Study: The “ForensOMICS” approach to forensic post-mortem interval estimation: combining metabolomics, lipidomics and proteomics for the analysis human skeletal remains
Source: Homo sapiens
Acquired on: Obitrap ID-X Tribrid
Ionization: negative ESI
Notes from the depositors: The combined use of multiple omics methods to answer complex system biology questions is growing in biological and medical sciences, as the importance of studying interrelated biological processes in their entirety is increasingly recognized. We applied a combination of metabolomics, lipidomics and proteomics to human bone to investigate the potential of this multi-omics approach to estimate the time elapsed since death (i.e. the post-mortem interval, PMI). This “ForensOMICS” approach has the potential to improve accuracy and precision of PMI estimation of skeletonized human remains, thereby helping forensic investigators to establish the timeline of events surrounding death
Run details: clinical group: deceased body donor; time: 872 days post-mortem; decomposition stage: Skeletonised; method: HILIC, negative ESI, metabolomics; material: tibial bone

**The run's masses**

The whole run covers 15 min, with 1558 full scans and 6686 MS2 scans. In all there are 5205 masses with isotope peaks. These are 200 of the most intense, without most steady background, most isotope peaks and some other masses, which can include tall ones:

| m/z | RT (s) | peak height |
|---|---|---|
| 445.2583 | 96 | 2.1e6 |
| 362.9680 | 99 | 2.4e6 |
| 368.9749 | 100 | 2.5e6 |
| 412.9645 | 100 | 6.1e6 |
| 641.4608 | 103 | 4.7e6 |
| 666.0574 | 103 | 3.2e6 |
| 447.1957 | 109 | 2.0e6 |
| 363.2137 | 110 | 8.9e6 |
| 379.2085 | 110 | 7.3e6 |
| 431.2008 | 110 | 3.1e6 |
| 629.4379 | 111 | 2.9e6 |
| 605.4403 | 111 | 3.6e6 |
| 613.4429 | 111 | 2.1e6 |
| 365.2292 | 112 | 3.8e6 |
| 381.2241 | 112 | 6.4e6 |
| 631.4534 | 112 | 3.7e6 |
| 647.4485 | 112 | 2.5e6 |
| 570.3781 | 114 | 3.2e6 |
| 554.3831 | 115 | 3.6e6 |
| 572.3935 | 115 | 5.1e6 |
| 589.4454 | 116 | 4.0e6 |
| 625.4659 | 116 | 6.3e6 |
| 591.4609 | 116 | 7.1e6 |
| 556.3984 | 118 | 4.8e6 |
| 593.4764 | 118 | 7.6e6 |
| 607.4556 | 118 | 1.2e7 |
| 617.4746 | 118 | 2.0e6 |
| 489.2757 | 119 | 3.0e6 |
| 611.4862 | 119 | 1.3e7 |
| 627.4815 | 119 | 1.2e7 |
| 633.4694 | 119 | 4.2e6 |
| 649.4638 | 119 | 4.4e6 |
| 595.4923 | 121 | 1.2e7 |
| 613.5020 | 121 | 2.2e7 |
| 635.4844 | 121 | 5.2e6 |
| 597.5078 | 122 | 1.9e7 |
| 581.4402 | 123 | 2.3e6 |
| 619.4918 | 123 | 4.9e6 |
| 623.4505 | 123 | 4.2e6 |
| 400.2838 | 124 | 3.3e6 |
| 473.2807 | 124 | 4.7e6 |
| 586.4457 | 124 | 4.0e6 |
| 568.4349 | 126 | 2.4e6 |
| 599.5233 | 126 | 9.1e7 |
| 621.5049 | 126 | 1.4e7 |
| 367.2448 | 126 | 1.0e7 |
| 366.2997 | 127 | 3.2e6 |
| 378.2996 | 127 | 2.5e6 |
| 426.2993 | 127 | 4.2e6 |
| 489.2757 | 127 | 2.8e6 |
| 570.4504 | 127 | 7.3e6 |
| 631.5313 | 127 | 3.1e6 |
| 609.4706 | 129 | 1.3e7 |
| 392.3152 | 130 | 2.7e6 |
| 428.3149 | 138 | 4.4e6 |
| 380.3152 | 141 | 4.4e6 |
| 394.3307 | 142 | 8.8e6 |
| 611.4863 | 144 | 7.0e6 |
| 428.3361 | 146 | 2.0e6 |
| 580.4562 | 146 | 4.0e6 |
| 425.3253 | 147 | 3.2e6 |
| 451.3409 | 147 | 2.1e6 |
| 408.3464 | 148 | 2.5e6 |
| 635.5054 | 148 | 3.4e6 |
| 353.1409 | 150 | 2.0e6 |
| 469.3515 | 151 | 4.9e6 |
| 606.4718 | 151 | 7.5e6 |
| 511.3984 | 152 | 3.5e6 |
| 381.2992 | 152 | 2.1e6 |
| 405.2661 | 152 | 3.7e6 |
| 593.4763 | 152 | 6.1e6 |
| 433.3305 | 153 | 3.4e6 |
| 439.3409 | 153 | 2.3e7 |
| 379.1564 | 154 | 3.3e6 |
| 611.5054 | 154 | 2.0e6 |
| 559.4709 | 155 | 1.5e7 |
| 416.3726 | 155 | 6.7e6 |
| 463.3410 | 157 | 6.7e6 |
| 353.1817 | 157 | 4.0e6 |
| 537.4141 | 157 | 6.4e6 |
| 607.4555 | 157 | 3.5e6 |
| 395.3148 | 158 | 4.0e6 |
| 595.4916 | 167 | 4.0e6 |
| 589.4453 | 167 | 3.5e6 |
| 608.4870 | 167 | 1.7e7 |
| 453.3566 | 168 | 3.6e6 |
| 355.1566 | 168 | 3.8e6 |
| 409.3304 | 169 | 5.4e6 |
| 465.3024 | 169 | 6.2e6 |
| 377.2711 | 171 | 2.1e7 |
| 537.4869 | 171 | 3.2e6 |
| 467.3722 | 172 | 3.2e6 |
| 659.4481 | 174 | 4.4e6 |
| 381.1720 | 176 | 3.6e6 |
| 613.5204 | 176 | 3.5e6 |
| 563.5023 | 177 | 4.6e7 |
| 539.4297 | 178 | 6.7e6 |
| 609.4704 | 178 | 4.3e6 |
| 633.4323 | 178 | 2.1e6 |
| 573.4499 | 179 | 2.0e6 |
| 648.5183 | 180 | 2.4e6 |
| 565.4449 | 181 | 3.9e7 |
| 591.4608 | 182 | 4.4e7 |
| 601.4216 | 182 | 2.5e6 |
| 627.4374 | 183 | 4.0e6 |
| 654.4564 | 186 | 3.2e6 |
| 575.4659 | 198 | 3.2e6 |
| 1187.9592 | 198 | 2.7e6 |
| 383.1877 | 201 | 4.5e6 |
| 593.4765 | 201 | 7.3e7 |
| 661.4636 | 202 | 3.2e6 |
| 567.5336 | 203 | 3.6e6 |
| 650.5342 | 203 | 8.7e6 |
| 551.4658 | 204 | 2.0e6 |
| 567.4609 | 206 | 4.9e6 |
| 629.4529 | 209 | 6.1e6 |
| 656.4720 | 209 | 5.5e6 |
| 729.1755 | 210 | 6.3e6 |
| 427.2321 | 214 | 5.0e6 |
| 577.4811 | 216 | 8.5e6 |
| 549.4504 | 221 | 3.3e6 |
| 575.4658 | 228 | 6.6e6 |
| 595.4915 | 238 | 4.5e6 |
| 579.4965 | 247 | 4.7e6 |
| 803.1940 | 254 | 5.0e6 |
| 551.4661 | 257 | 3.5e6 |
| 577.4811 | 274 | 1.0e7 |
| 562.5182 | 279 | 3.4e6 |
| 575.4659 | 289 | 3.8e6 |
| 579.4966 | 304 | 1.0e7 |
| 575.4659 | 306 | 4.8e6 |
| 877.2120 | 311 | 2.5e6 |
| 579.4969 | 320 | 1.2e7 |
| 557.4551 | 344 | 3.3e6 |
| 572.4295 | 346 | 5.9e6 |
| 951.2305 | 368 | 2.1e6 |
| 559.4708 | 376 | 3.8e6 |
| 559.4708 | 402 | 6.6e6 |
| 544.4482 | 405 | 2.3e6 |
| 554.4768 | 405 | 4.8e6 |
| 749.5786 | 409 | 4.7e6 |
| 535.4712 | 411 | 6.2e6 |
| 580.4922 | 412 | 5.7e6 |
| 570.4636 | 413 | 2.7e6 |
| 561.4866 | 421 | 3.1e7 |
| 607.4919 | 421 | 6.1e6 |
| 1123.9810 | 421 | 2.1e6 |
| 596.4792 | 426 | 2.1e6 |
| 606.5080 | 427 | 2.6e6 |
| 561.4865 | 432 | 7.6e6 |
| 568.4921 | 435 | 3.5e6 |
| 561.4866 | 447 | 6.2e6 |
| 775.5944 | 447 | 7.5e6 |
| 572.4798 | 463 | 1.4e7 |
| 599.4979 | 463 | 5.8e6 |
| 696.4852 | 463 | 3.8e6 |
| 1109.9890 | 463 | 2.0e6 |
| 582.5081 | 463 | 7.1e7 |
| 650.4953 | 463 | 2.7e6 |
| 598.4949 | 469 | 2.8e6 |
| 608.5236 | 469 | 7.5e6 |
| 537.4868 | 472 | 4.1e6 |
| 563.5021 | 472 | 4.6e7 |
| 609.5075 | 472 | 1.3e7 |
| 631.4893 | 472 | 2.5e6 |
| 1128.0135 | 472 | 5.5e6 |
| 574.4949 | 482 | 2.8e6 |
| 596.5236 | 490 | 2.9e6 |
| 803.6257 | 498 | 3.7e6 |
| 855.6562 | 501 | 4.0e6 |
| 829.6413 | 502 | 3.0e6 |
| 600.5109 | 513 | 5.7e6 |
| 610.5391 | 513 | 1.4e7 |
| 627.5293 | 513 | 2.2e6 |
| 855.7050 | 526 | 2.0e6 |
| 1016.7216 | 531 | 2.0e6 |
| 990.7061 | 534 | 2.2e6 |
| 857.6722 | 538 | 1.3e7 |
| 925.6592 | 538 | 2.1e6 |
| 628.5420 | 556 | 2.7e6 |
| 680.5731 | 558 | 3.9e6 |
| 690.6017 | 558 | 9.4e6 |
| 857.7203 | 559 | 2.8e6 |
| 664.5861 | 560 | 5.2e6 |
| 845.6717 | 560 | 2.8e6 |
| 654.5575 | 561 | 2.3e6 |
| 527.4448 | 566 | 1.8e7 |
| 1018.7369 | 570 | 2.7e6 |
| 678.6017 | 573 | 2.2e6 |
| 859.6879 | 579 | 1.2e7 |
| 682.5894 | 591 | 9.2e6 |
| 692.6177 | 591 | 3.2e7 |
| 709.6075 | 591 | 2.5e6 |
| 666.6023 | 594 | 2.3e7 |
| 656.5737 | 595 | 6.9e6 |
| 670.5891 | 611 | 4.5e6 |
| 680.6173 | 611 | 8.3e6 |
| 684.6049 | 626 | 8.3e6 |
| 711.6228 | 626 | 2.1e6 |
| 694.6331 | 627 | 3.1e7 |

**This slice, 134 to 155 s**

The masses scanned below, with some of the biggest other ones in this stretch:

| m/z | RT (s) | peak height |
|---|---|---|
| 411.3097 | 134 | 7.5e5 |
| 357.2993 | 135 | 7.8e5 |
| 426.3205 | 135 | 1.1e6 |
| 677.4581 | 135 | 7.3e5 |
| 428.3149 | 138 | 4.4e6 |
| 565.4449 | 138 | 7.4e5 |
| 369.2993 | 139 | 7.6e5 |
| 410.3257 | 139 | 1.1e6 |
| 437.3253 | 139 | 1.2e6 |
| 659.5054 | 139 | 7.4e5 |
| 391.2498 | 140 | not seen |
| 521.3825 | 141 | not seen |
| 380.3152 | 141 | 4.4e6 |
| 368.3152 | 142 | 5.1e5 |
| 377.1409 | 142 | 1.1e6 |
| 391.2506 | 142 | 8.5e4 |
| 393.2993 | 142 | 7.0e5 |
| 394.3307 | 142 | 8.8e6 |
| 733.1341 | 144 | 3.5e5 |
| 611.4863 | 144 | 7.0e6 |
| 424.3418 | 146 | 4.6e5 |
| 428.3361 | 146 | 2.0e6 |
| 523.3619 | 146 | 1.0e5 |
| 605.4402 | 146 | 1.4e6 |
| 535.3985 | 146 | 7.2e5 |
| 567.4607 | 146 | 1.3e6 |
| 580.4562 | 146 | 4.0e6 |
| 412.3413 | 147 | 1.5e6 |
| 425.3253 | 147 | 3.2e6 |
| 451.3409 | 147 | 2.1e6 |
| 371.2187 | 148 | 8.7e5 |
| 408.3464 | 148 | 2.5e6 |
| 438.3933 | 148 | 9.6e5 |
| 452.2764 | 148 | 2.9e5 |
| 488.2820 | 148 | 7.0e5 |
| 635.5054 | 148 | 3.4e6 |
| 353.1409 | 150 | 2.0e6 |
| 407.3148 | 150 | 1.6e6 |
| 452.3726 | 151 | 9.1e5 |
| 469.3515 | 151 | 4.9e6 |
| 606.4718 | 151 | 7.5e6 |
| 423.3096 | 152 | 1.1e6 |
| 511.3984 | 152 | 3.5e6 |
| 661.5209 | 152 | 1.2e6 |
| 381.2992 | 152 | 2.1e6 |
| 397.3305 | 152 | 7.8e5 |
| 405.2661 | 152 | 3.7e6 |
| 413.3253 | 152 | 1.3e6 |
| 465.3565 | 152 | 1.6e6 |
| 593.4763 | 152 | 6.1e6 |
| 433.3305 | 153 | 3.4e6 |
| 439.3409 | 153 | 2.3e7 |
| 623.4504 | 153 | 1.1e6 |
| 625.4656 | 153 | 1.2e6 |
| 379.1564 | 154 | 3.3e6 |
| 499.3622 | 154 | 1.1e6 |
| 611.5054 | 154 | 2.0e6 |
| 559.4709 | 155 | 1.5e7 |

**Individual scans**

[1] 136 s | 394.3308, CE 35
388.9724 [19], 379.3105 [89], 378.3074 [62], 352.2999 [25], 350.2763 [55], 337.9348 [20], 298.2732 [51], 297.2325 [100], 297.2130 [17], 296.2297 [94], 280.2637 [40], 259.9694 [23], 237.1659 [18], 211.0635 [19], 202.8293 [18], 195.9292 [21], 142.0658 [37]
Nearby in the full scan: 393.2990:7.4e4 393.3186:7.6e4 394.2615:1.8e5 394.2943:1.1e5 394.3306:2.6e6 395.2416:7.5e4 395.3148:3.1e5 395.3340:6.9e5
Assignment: Ion formula C24H44NO3-; adduct and structure open. A better scan would help confirm this.

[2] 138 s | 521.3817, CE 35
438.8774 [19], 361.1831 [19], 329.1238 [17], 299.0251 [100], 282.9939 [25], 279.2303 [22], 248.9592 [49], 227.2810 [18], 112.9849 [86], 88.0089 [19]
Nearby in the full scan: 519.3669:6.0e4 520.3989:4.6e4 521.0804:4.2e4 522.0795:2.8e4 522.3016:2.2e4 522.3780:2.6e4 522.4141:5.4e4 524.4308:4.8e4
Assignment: Ion formula probably C31H53O6-. Another ion of the same compound would help confirm this. Some main peaks are unassigned, so the spectrum may be mixed.

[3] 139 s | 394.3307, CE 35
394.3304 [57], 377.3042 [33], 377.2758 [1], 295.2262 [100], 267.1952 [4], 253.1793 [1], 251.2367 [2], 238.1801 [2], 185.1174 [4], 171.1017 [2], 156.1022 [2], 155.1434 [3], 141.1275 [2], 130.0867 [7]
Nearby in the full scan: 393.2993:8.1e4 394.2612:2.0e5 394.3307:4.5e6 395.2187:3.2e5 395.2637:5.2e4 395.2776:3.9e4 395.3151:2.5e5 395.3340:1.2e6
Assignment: Ion formula C24H44NO3-; adduct and structure open. A better scan would help confirm this. Estimated probability 0.92.
Assigned peaks:
- 394.3304 C24H44NO3- (precursor)
- 377.3042 C24H41O3- (NH3 lost)
- 295.2262 C18H31O3- (C6H13N lost)
- 267.1952 C16H27O3-
- 130.0867 C6H12NO2-

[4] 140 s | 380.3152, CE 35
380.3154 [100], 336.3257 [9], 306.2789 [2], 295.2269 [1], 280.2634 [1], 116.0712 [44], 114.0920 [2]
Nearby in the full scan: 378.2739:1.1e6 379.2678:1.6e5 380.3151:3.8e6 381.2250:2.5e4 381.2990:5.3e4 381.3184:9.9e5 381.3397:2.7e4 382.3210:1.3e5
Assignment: Tentatively the lipid FA 18:1 amide of valine (C23H43NO3, [M-H]-). Estimated probability 0.57.
Assigned peaks:
- 380.3154 C23H42NO3- (precursor)
- 336.3257 C22H42NO- (CO2 lost)
- 306.2789 C20H36NO- (C3H6O2 lost)
- 116.0712 C5H10NO2-
- 114.0920 C6H12NO-

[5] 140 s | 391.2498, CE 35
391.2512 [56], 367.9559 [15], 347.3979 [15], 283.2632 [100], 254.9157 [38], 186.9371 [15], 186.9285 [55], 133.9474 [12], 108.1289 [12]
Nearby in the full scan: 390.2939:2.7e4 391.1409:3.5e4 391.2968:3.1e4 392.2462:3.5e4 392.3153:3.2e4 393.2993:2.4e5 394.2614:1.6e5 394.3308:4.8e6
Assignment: Ion formula probably C20H39O5S-. A better scan would help confirm this. Some main peaks are unassigned, so the spectrum may be mixed.

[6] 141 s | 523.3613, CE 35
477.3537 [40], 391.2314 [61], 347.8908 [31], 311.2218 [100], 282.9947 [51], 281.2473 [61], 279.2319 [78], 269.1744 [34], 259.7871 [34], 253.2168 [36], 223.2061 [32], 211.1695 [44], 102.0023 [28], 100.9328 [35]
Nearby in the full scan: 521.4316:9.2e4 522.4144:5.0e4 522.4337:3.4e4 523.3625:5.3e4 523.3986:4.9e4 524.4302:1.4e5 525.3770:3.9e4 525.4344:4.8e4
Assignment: Ion formula C30H51O7-; adduct and structure open. A better scan would help confirm this. Estimated probability 0.97.
Assigned peaks:
- 477.3537 C29H49O5- (CH2O2 lost)
- 311.2218 C18H31O4-
- 281.2473 C18H33O2-
- 279.2319 C18H31O2-
- 269.1744 C15H25O4-
- 253.2168 C16H29O2-
- 223.2061 C15H27O-
- 211.1695 C13H23O2-

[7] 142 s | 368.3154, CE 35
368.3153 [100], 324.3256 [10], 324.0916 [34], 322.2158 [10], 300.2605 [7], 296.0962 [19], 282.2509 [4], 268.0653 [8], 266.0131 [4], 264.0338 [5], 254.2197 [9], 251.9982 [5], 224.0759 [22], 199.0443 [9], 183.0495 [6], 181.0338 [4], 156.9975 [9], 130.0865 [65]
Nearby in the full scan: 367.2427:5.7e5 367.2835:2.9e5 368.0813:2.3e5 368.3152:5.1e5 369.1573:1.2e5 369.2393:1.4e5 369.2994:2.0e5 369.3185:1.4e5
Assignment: Tentatively Leu-C16:0, CCCCCCCCCCCCCCCC(=O)NC(CC(C)C)C(=O)O or a related isomer (C22H43NO3, [M-H]-).

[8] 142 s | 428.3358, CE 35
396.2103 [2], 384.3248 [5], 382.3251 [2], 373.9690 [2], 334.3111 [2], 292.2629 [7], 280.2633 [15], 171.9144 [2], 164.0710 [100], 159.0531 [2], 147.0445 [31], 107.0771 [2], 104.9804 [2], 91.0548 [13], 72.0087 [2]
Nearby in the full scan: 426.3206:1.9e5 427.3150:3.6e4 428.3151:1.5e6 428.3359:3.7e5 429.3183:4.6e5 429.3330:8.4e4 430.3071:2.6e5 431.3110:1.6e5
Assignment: Ion formula probably C24H46NO5-. Another ion of the same compound would help confirm this. Estimated probability 0.89. The spectrum may be mixed.
Assigned peaks:
- 292.2629 C19H34NO-
- 280.2633 C18H34NO-
- 164.0710 C9H10NO2-
- 147.0445 C9H7O2-
- 91.0548 C7H7-

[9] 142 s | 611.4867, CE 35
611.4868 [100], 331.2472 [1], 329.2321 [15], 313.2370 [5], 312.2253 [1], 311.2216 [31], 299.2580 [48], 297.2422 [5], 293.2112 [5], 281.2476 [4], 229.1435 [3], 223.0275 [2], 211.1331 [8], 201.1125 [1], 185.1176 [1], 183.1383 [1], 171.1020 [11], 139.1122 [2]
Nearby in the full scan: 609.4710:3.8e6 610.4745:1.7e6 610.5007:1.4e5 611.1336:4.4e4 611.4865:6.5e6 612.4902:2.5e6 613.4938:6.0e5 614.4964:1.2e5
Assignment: Ion formula probably C36H67O7-. Estimated probability 0.75.
Assigned peaks:
- 611.4868 C36H67O7- (precursor)
- 329.2321 C18H33O5-
- 313.2370 C18H33O4-
- 311.2216 C18H31O4-
- 299.2580 C18H35O3-
- 297.2422 C18H33O3-
- 293.2112 C18H29O3-
- 281.2476 C18H33O2-
- 229.1435 C12H21O4-
- 211.1331 C12H19O3-
- 171.1020 C9H15O3-
- 139.1122 C9H15O-

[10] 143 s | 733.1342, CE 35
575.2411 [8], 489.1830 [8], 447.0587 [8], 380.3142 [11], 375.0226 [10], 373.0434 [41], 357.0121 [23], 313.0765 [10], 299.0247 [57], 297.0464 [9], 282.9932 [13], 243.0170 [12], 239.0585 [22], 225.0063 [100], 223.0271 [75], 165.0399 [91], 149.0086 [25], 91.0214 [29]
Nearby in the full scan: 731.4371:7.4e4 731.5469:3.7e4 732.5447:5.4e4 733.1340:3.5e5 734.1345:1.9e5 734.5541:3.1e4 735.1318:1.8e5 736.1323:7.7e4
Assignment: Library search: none. Formula candidates: C22H37O25S- 0.13.

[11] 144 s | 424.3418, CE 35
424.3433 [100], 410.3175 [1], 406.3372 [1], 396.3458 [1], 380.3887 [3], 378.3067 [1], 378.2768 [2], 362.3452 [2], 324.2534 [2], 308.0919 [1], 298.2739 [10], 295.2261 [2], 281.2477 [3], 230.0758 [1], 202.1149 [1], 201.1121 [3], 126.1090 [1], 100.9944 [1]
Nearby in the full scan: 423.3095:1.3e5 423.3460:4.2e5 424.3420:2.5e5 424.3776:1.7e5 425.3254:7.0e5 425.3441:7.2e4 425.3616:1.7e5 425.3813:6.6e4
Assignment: Ion formula probably C25H46NO4-. A better scan would help confirm this. Estimated probability 0.81.
Assigned peaks:
- 424.3433 C25H46NO4- (precursor)
- 396.3458 C24H46NO3- (CO lost)
- 324.2534 C19H34NO3-
- 298.2739 C18H36NO2-
- 295.2261 C18H31O3-
- 281.2477 C18H33O2-
- 201.1121 C10H17O4-

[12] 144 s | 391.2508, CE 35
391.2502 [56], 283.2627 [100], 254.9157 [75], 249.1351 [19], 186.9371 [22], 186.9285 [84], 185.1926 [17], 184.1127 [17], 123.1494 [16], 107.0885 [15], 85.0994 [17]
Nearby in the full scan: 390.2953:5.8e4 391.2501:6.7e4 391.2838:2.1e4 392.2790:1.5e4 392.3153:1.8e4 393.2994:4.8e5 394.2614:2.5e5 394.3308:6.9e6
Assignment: Ion formula probably C20H39O5S-. A better scan would help confirm this. Some main peaks are unassigned, so the spectrum may be mixed.

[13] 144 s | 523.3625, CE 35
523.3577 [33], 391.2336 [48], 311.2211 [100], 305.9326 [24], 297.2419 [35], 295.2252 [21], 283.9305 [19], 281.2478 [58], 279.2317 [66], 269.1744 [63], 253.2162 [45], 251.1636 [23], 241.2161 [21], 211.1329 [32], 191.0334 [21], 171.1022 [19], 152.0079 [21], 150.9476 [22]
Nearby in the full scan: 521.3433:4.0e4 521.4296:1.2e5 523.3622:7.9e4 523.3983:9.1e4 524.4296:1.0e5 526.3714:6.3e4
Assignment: Ion formula C30H51O7-; adduct and structure open. A better scan would help confirm this. Estimated probability 0.97. The spectrum may be mixed.
Assigned peaks:
- 523.3577 C30H51O7- (precursor)
- 311.2211 C18H31O4-
- 297.2419 C18H33O3-
- 295.2252 C18H31O3-
- 281.2478 C18H33O2-
- 279.2317 C18H31O2-
- 269.1744 C15H25O4-
- 253.2162 C16H29O2-
- 251.1636 C15H23O3-
- 241.2161 C15H29O2-
- 211.1329 C12H19O3-
- 191.0334 C10H7O4-
- 171.1022 C9H15O3-

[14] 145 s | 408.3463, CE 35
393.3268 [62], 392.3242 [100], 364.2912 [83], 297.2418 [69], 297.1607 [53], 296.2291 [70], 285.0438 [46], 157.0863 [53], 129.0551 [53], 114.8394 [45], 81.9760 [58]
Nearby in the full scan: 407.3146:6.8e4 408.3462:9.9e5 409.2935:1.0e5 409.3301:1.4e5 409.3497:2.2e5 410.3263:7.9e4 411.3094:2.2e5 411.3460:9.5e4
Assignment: Ion formula probably C25H46NO3-. A better scan would help confirm this. Some main peaks are unassigned, so the spectrum may be mixed.

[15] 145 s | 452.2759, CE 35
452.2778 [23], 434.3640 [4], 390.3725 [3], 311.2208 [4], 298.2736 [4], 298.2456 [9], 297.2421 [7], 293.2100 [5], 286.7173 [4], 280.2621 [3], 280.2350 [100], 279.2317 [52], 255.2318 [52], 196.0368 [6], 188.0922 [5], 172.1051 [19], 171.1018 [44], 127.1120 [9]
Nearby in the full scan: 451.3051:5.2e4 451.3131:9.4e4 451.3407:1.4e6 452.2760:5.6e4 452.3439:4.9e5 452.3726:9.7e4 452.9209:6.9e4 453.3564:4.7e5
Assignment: Ion formula probably C21H43NO7P-. A better scan would help confirm this. Estimated probability 0.73. The spectrum may be mixed.
Assigned peaks:
- 452.2778 C21H43NO7P- (precursor)
- 311.2208 C18H31O4-
- 298.2736 C18H36NO2-
- 297.2421 C18H33O3-
- 293.2100 C18H29O3-
- 279.2317 C18H31O2-
- 255.2318 C16H31O2-
- 196.0368 C5H11NO5P-
- 188.0922 C8H14NO4-
- 171.1018 C9H15O3-
- 127.1120 C8H15O-

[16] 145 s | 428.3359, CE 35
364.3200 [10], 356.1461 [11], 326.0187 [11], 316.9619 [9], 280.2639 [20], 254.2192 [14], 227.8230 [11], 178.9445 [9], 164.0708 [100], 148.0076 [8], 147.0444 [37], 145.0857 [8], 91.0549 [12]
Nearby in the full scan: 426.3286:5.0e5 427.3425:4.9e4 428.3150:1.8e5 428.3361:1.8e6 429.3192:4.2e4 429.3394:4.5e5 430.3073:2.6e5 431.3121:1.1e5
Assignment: Ion formula probably C24H46NO5-. Another ion of the same compound would help confirm this. Estimated probability 0.88.
Assigned peaks:
- 364.3200 C23H42NO2- (CH2O2 + H2O lost)
- 280.2639 C18H34NO-
- 164.0708 C9H10NO2-
- 147.0444 C9H7O2-
- 145.0857 C7H13O3-
- 91.0549 C7H7-

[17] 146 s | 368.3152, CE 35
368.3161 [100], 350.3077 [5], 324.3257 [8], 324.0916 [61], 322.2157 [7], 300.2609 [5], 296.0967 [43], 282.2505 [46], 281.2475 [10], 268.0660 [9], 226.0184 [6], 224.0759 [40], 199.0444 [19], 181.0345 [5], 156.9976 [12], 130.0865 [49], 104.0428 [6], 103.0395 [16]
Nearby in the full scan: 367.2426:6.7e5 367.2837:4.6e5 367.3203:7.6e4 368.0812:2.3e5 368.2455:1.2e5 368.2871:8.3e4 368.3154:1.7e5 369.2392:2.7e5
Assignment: Ion formula C22H42NO3-; adduct and structure open. The spectrum may be mixed.

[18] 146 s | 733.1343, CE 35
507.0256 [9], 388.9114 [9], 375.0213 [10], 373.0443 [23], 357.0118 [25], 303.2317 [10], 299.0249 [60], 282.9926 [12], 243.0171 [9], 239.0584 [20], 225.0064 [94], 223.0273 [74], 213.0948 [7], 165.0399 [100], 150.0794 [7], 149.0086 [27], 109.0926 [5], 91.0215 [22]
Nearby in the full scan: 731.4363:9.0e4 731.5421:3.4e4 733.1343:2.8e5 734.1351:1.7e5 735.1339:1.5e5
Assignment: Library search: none. Formula candidates: C29H33O20S- 0.18; C34H34ClO14S- 0.15.

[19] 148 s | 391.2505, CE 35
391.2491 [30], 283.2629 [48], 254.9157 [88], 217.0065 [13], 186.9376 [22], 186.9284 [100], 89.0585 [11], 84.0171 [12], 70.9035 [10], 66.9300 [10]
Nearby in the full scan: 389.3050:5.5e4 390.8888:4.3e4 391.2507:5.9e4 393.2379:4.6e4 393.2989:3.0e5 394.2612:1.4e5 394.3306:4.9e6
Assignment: Ion formula probably C20H39O5S-. A better scan would help confirm this. Some main peaks are unassigned, so the spectrum may be mixed.

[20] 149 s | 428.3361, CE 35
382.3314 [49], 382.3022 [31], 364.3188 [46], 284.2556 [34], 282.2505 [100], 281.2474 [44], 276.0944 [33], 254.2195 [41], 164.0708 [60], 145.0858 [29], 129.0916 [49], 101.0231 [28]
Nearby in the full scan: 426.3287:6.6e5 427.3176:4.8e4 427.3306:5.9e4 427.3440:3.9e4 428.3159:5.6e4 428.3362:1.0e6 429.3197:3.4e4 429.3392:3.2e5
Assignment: Ion formula probably C24H46NO5-. Another ion of the same compound would help confirm this. Estimated probability 0.87.
Assigned peaks:
- 382.3314 C23H44NO3- (CH2O2 lost)
- 364.3188 C23H42NO2- (CH2O2 + H2O lost)
- 284.2556 C17H34NO2-
- 281.2474 C18H33O2-
- 164.0708 C9H10NO2-
- 145.0858 C7H13O3-
- 129.0916 C7H13O2-
- 101.0231 C4H5O3-

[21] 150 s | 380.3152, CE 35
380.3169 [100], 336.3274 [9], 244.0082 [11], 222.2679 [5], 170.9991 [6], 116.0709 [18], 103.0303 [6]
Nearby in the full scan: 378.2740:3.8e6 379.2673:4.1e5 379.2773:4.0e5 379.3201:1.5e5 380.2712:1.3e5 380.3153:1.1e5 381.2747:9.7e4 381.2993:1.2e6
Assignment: Tentatively the lipid FA 18:1 amide of valine (C23H43NO3, [M-H]-). The spectrum may be mixed.

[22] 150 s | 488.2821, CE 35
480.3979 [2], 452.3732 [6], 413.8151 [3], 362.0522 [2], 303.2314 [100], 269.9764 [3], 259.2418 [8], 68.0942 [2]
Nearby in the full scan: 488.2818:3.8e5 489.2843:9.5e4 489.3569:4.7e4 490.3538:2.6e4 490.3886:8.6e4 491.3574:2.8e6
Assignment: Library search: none. Formula candidates: C31H38NO4- 0.25; C24H42NO9- 0.09.

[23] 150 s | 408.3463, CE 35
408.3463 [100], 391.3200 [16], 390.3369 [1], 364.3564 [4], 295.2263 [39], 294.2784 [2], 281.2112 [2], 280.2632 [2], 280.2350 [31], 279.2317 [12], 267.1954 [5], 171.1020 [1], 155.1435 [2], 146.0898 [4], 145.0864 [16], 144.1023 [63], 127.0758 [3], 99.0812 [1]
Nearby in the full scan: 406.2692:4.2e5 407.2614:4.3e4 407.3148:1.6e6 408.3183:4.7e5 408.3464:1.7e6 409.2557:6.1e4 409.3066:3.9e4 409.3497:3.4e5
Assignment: Ion C25H46NO3-, likely [M-H]- of C25H47NO3; structure open. Estimated probability 0.81.
Assigned peaks:
- 408.3463 C25H46NO3- (precursor)
- 391.3200 C25H43O3- (NH3 lost)
- 364.3564 C24H46NO- (CO2 lost)
- 295.2263 C18H31O3-
- 279.2317 C18H31O2-
- 267.1954 C16H27O3-
- 145.0864 C7H13O3-
- 144.1023 C7H14NO2-
- 127.0758 C7H11O2-
Ranked candidates for C25H47NO3 [M-H]-:
- CCCCCCCCC=CCCCCCCCC(=O)NC(CCCCC)C(=O)O (in silico): 0.07
- none of these: 0.93

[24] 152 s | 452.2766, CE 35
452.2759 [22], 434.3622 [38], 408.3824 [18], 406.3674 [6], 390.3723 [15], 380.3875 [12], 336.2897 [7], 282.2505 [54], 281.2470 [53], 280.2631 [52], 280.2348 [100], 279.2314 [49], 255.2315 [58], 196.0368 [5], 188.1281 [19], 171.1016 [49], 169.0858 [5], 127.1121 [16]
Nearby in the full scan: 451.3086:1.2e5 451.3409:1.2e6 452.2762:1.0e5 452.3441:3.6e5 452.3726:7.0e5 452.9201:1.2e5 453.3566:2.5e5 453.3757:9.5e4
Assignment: Ion formula probably C21H43NO7P-. A better scan would help confirm this. Estimated probability 0.72. The spectrum may be mixed.
Assigned peaks:
- 452.2759 C21H43NO7P- (precursor)
- 281.2470 C18H33O2-
- 280.2631 C18H34NO-
- 279.2314 C18H31O2-
- 255.2315 C16H31O2-
- 196.0368 C5H11NO5P-
- 188.1281 C9H18NO3-
- 171.1016 C9H15O3-
- 169.0858 C9H13O3-
- 127.1121 C8H15O-

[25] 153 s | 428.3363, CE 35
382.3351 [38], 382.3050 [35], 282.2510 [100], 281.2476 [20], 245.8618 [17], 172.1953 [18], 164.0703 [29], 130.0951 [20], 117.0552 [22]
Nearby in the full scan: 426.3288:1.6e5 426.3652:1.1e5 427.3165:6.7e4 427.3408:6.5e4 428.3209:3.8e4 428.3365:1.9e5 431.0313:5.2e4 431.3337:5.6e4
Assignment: Ion formula probably C24H46NO5-. Another ion of the same compound would help confirm this.

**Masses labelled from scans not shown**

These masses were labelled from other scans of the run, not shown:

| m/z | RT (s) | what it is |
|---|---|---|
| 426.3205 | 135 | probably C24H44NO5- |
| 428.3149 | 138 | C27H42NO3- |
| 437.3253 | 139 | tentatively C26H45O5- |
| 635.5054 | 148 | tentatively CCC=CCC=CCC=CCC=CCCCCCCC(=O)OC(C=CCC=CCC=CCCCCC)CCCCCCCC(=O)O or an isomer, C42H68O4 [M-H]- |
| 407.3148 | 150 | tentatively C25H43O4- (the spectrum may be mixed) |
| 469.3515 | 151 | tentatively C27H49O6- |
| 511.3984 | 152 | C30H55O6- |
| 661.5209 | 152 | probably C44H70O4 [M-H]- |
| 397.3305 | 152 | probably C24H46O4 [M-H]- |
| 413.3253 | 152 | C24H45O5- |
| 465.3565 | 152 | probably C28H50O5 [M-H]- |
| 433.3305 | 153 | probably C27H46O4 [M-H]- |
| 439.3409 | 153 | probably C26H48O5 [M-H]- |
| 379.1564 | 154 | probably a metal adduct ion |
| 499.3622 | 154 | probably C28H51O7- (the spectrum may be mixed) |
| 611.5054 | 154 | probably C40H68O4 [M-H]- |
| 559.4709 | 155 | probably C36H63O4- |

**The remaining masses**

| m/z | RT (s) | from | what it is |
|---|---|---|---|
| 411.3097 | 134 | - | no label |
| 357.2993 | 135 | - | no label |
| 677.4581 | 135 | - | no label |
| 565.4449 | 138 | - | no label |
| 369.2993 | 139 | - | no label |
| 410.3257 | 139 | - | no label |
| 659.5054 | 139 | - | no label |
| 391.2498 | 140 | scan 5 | tentatively C20H39O5S- (the spectrum may be mixed) (not in the survey scan, so doubtful) |
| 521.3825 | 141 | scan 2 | tentatively C31H53O6- (the spectrum may be mixed) (not in the survey scan, so doubtful) |
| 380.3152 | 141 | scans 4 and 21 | tentatively FA 18:1 amide of valine, C23H43NO3 [M-H]- |
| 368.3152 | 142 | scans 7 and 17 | tentatively Leu-C16:0 or an isomer, C22H43NO3 [M-H]- |
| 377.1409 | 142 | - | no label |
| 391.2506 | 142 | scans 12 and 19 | tentatively C20H39O5S- (the spectrum may be mixed) |
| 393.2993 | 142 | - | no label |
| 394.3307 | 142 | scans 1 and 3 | probably C24H44NO3- |
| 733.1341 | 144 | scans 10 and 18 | no label |
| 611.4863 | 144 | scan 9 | tentatively C36H67O7- |
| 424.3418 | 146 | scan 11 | tentatively C25H46NO4- |
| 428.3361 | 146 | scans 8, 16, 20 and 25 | tentatively C24H46NO5- (the spectrum may be mixed) |
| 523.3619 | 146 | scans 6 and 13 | probably C30H51O7- |
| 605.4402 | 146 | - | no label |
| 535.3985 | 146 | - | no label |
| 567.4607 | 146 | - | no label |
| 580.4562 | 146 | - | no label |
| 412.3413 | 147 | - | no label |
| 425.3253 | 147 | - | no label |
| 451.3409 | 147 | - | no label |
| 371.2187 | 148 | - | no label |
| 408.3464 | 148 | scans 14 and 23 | probably C25H47NO3 [M-H]- |
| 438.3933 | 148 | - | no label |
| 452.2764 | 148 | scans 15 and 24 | tentatively C21H43NO7P- (the spectrum may be mixed) |
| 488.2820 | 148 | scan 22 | no label |
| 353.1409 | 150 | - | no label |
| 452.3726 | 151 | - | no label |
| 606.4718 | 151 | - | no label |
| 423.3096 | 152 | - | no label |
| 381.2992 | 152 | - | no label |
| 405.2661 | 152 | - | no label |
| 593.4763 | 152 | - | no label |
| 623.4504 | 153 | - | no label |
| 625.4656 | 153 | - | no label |